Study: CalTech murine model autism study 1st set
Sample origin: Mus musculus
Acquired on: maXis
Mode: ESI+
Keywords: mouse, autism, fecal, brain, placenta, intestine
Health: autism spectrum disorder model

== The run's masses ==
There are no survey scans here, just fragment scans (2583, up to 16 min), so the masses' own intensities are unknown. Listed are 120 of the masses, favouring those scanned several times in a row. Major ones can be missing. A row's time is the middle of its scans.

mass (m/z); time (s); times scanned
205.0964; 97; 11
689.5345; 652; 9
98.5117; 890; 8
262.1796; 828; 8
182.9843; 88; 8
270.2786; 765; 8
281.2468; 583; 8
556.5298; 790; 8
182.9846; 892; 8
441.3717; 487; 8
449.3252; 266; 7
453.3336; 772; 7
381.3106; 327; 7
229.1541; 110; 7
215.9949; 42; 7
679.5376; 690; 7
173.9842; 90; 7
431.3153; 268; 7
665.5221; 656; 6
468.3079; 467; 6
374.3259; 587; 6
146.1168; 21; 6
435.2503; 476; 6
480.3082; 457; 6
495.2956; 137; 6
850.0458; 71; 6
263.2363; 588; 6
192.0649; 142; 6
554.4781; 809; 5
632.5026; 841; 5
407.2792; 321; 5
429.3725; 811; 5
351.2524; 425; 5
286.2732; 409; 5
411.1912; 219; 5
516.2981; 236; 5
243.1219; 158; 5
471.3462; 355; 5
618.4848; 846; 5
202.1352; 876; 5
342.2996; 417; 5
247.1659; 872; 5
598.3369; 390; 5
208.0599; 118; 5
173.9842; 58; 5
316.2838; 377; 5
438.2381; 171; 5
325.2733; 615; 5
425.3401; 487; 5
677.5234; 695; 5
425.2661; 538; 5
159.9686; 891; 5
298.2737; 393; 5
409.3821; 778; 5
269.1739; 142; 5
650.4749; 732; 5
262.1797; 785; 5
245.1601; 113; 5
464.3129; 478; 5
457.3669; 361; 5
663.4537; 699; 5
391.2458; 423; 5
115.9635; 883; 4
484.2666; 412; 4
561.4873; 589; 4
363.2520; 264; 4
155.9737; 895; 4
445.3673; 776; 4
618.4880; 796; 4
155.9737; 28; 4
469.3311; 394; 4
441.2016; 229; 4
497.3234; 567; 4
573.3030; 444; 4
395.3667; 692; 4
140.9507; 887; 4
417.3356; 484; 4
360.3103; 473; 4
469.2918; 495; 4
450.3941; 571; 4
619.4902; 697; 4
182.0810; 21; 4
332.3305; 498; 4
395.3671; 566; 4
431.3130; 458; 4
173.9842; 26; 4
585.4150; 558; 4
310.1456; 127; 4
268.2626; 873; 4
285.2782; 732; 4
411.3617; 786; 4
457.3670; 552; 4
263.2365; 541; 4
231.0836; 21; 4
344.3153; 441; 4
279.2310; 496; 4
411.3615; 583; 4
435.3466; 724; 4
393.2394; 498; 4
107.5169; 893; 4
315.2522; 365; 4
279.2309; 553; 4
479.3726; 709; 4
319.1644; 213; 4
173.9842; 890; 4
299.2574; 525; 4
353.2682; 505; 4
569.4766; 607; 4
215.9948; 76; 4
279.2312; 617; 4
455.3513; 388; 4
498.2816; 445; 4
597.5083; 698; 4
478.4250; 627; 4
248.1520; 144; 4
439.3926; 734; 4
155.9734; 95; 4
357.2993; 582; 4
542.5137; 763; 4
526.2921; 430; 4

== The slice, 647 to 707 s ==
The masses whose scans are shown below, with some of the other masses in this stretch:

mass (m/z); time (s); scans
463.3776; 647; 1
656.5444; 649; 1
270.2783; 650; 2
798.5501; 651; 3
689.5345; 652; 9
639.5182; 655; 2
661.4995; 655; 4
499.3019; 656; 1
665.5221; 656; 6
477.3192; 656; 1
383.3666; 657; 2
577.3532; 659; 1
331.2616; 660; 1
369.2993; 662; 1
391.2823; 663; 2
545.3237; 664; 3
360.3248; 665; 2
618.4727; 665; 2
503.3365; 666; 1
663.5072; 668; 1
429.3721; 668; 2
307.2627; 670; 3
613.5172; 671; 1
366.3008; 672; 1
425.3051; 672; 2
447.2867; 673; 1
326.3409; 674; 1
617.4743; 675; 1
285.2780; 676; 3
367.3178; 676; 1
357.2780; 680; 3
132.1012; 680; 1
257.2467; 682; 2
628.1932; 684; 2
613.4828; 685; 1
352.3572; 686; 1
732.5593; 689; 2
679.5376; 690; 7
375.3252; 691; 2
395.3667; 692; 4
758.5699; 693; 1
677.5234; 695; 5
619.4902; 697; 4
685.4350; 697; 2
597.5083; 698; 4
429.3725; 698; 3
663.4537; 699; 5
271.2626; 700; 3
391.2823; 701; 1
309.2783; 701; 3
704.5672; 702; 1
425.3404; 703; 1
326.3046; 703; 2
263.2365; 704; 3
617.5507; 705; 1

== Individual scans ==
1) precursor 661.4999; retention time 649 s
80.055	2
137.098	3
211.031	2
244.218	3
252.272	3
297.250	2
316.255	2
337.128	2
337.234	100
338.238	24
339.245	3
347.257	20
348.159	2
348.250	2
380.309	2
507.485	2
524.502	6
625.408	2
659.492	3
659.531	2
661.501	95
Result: Tentative composition C38H70NaO7+. Another ion of the same compound would help confirm this.
Peaks: 661.501 C38H70NaO7+ precursor; 347.257 C22H35O3+; 337.234 C18H34NaO4+

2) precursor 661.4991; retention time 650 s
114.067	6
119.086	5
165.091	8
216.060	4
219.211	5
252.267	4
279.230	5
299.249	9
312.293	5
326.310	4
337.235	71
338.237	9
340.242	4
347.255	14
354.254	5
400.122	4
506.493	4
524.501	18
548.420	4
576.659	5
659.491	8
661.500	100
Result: Tentative composition C38H70NaO7+. Another ion of the same compound would help confirm this.
Peaks: 661.500 C38H70NaO7+ precursor; 347.255 C20H36NaO3+; 337.235 C20H33O4+; 279.230 C18H31O2+; 165.091 C10H13O2+; 119.086 C9H11+

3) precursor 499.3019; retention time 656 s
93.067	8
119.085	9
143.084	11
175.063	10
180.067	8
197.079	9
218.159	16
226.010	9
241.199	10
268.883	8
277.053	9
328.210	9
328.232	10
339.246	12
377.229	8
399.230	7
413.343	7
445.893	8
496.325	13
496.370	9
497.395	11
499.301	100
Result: Tentative composition C28H44NaO6+. Another ion of the same compound would help confirm this.

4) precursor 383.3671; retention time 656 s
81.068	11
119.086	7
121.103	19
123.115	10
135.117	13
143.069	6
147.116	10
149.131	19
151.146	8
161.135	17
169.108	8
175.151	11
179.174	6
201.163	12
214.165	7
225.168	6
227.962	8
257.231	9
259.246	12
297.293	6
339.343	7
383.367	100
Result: Tentative composition C28H47+. This scan alone may not settle the call.

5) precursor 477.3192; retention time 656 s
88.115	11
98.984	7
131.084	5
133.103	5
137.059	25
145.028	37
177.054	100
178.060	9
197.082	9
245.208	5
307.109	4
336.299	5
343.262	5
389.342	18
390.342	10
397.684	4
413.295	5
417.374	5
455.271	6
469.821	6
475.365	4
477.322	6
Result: C28H45O6+; most likely C28H44O6 as [M+H]+. No structure assigned. Class: Cinnamic acids and derivatives.
Peaks: 477.322 C28H45O6+ precursor; 343.262 C23H35O2+; 177.054 C10H9O3+; 145.028 C9H5O2+; 137.059 C8H9O2+

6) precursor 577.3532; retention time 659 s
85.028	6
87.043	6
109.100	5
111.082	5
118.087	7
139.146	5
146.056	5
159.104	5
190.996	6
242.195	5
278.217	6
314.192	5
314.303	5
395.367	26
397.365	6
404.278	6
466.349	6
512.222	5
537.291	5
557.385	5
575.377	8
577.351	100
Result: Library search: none. Formula: undetermined. Fragments with one fitting formula: 87.043 C4H7O2+, 85.028 C4H5O2+.

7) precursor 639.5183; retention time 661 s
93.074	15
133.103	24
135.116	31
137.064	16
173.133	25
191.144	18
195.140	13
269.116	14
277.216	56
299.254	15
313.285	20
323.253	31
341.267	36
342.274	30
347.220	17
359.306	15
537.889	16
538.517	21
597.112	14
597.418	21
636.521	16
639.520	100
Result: Tentative composition C38H71O7+.

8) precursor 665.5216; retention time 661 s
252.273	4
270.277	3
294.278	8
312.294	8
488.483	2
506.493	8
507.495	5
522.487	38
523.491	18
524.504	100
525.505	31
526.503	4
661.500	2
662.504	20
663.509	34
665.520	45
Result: The ion is C35H74N2O7P+.

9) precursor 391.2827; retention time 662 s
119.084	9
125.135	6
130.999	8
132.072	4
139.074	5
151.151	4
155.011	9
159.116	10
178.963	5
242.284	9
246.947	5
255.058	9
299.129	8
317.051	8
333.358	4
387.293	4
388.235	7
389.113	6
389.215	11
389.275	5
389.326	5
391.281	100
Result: Tentative composition C22H40NaO4+. Another ion of the same compound would help confirm this.

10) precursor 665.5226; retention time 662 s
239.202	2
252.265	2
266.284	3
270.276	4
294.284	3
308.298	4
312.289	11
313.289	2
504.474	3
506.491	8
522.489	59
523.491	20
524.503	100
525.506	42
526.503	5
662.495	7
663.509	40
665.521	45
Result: Tentatively the lipid PE-Cer 33:0;O3 (C35H73N2O7P, [M+H]+).
Peaks: 665.521 C35H74N2O7P+ precursor; 524.503 C33H66NO3+; 506.491 C33H64NO2+; 312.289 C19H38NO2+

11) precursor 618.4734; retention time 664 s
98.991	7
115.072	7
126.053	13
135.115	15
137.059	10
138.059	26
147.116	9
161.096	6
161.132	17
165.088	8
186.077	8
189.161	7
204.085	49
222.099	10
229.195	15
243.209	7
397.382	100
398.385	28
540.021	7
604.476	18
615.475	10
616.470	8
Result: Tentative composition C37H64NO6+. This scan alone may not settle the call.
Peaks: 397.382 C29H49+; 204.085 C8H14NO5+; 161.132 C12H17+; 161.096 C11H13O+; 147.116 C11H15+; 137.059 C8H9O2+; 135.115 C10H15+

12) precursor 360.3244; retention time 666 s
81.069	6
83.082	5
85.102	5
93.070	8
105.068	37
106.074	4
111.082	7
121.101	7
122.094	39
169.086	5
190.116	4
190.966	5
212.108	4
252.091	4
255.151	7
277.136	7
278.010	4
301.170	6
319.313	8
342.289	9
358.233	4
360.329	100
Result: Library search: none. Formula: undetermined. Fragments with one fitting formula: 121.101 C9H13+, 93.070 C7H9+.

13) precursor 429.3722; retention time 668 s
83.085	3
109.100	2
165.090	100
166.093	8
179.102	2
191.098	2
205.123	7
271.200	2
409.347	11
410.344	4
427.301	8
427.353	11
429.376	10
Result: The ion is C29H49O2+.
Peaks: 429.376 C29H49O2+ precursor; 165.090 C10H13O2+

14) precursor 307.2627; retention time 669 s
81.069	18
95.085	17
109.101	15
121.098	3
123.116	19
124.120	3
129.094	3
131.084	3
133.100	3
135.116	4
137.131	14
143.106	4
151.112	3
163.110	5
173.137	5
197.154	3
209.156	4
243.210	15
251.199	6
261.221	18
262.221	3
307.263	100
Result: Likely the lipid FA 18:3 ethyl ester (C20H34O2, [M+H]+).
Peaks: 307.263 C20H35O2+ precursor; 261.221 C18H29O+ (loss of C2H6O); 251.199 C16H27O2+ (loss of C4H8); 243.210 C18H27+; 143.106 C8H15O2+; 137.131 C10H17+; 135.116 C10H15+; 133.100 C10H13+; 123.116 C9H15+; 109.101 C8H13+; 95.085 C7H11+; 81.069 C6H9+

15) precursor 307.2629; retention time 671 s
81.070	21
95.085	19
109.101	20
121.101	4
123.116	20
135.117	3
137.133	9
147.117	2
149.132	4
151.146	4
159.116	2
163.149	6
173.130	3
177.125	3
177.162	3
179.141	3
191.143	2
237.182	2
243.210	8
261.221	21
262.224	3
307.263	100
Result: Likely the lipid FA 18:3 ethyl ester (C20H34O2, [M+H]+).
Peaks: 307.263 C20H35O2+ precursor; 261.221 C18H29O+ (loss of C2H6O); 243.210 C18H27+; 191.143 C13H19O+; 177.162 C13H21+; 159.116 C12H15+; 149.132 C11H17+; 147.117 C11H15+; 137.133 C10H17+; 135.117 C10H15+; 123.116 C9H15+; 121.101 C9H13+; 109.101 C8H13+; 95.085 C7H11+; 81.070 C6H9+

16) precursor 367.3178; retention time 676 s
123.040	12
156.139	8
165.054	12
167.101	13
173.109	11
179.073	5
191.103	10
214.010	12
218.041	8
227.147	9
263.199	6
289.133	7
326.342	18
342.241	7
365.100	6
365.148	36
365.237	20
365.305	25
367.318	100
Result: The ion is C21H44NaO3+. Another ion of the same compound would help confirm this.

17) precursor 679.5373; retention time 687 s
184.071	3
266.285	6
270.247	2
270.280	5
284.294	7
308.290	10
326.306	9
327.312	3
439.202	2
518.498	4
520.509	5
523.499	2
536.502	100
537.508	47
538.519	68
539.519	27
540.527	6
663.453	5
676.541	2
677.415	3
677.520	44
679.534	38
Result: Lipid PE-Cer 34:0;O3 (C36H75N2O7P, [M+H]+); chains and positions are not fixed.
Peaks: 679.534 C36H76N2O7P+ precursor; 538.519 C34H68NO3+; 536.502 C34H66NO3+; 284.294 C18H38NO+

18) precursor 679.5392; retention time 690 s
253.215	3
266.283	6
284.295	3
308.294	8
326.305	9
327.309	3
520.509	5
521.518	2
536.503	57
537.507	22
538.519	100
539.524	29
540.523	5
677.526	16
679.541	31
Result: Lipid PE-Cer 34:0;O3 (C36H75N2O7P, [M+H]+); chains and positions are not fixed.
Peaks: 679.541 C36H76N2O7P+ precursor; 538.519 C34H68NO3+; 536.503 C34H66NO3+; 308.294 C20H38NO+; 266.283 C18H36N+

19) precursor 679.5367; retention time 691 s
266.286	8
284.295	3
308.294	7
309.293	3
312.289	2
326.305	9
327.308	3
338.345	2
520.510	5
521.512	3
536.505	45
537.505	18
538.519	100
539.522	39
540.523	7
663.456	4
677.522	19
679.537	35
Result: Lipid PE-Cer 34:0;O3 (C36H75N2O7P, [M+H]+); chains and positions are not fixed.
Peaks: 679.537 C36H76N2O7P+ precursor; 538.519 C34H68NO3+; 326.305 C20H40NO2+; 308.294 C20H38NO+

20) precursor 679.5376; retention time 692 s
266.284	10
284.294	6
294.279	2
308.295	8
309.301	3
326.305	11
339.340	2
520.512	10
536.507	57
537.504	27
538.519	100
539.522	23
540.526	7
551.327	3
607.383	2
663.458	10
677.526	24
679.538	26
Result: Lipid PE-Cer 34:0;O3 (C36H75N2O7P, [M+H]+); chains and positions are not fixed.
Peaks: 679.538 C36H76N2O7P+ precursor; 538.519 C34H68NO3+; 284.294 C18H38NO+; 266.284 C18H36N+

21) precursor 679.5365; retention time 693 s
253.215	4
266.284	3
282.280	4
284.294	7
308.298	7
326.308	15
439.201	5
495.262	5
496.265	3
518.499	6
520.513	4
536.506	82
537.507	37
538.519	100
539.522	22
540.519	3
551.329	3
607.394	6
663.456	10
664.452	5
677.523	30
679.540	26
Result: The ion is C36H76N2O7P+.

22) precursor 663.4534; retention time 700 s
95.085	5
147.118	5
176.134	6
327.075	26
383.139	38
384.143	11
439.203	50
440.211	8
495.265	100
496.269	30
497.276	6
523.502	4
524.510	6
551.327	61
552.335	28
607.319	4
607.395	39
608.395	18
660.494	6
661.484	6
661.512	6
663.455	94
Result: C42H63O4P, seen as [M+H]+. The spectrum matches Tris(2,4-di-tert-butylphenyl)phosphate, CC(C)(C)c1ccc(OP(=O)(Oc2ccc(C(C)(C)C)cc2C(C)(C)C)Oc2ccc(C(C)(C)C)cc2C(C)(C)C)c(C(C)(C)C)c1 (MSI level 2). Compound class: Organic acids and derivatives / Organic phosphoric acids and derivatives.
Peaks: 663.455 C42H64O4P+ precursor; 608.395 C38H57O4P+•; 552.335 C34H49O4P+•; 551.327 C34H48O4P+; 495.265 C30H40O4P+; 439.203 C26H32O4P+; 383.139 C22H24O4P+

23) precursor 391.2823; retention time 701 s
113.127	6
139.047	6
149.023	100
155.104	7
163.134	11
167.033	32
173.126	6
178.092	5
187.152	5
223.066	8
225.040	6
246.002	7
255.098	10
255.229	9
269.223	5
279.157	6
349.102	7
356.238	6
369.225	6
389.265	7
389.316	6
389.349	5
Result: Tentative composition C24H39O4+. Class: Benzene and substituted derivatives.
Peaks: 279.157 C16H23O4+; 167.033 C8H7O4+; 149.023 C8H5O3+

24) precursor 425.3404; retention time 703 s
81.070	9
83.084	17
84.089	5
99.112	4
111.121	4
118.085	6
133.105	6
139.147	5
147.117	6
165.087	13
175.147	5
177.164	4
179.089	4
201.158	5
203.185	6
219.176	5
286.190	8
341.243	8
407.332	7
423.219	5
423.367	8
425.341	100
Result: Tentative composition C29H45O2+.

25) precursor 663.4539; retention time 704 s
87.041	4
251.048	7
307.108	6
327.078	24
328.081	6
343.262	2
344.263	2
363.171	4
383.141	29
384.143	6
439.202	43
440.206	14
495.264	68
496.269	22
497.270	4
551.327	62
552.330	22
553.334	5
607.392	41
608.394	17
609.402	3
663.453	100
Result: Level 2: Tris(2,4-di-tert-butylphenyl)phosphate | C42H63O4P | [M+H]+ | CC(C)(C)c1ccc(OP(=O)(Oc2ccc(C(C)(C)C)cc2C(C)(C)C)Oc2ccc(C(C)(C)C)cc2C(C)(C)C)c(C(C)(C)C)c1. Class: Organic acids and derivatives / Organic phosphoric acids and derivatives.
Peaks: 663.453 C42H64O4P+ precursor; 551.327 C34H48O4P+; 495.264 C30H40O4P+; 439.202 C26H32O4P+

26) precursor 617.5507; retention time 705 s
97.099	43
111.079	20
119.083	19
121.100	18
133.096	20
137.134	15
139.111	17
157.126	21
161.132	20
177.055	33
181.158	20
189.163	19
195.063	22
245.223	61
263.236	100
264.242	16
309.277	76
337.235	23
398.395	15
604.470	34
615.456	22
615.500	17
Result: The ion at 309.277 would be the monomer if this is a proton-bound dimer. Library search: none. Formula: undetermined. Fragments with one fitting formula: 161.132 C12H17+, 139.111 C9H15O+.

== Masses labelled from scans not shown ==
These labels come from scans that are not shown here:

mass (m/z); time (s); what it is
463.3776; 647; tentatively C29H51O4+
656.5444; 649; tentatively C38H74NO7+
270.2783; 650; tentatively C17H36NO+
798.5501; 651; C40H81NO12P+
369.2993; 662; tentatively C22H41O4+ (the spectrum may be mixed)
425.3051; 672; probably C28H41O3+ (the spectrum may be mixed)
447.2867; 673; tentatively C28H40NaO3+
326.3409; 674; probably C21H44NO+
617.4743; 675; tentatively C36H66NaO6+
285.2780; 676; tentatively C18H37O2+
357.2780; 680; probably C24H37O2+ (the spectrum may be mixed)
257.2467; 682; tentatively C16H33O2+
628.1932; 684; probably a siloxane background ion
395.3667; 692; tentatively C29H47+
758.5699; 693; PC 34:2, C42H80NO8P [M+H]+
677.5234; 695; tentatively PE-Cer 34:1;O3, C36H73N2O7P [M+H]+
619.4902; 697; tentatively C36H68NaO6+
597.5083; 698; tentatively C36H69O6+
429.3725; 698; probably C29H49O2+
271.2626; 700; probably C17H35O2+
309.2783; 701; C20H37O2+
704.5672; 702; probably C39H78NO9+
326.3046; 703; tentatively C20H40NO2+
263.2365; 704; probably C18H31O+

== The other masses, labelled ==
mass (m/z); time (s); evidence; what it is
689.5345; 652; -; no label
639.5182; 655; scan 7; tentatively C38H71O7+
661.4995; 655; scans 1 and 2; tentatively C38H70NaO7+
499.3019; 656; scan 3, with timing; probably [M+Na]+ of the molecule that gives 477.3192 (C28H44O6)
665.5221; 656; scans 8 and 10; tentatively PE-Cer 33:0;O3, C35H73N2O7P [M+H]+
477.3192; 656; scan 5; probably C28H44O6 [M+H]+
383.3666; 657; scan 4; tentatively C28H47+
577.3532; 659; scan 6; no label
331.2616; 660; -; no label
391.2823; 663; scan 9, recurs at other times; tentatively C22H40NaO4+ (perhaps background, or a peak's tail)
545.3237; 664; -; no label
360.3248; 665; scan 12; no label
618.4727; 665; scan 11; tentatively C37H64NO6+
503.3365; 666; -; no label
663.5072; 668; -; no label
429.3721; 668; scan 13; C29H49O2+
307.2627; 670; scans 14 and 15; likely FA 18:3 ethyl ester, C20H34O2 [M+H]+
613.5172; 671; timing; probably [2M+H]+ of the molecule that gives 307.2627 (likely FA 18:3 ethyl ester)
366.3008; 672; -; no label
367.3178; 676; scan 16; probably C21H44NaO3+
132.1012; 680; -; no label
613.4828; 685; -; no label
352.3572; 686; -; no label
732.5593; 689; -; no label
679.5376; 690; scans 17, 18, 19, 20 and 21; PE-Cer 34:0;O3, C36H75N2O7P [M+H]+
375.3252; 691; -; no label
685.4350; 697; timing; probably [M+Na]+ of the molecule that gives 663.4537 (putatively Tris(2,4-di-tert-butylphenyl)phosphate), usually a lab contaminant
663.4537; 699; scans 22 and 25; putatively Tris(2,4-di-tert-butylphenyl)phosphate, C42H63O4P [M+H]+, usually a lab contaminant
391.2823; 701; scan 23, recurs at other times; tentatively C24H39O4+ (perhaps background, or a peak's tail)
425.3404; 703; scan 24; tentatively C29H45O2+
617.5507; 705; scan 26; no label

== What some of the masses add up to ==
- At 656 s, 2 masses probably come from one molecule, C28H44O6: 477.3192 [M+H]+ and 499.3019 [M+Na]+.
- At 670 s, 2 masses probably come from one molecule, likely FA 18:3 ethyl ester (C20H34O2): 307.2627 [M+H]+ and 613.5172 [2M+H]+.
- At 699 s, 2 masses probably come from one molecule, putatively Tris(2,4-di-tert-butylphenyl)phosphate (C42H63O4P), usually a lab contaminant: 663.4537 [M+H]+ and 685.4350 [M+Na]+.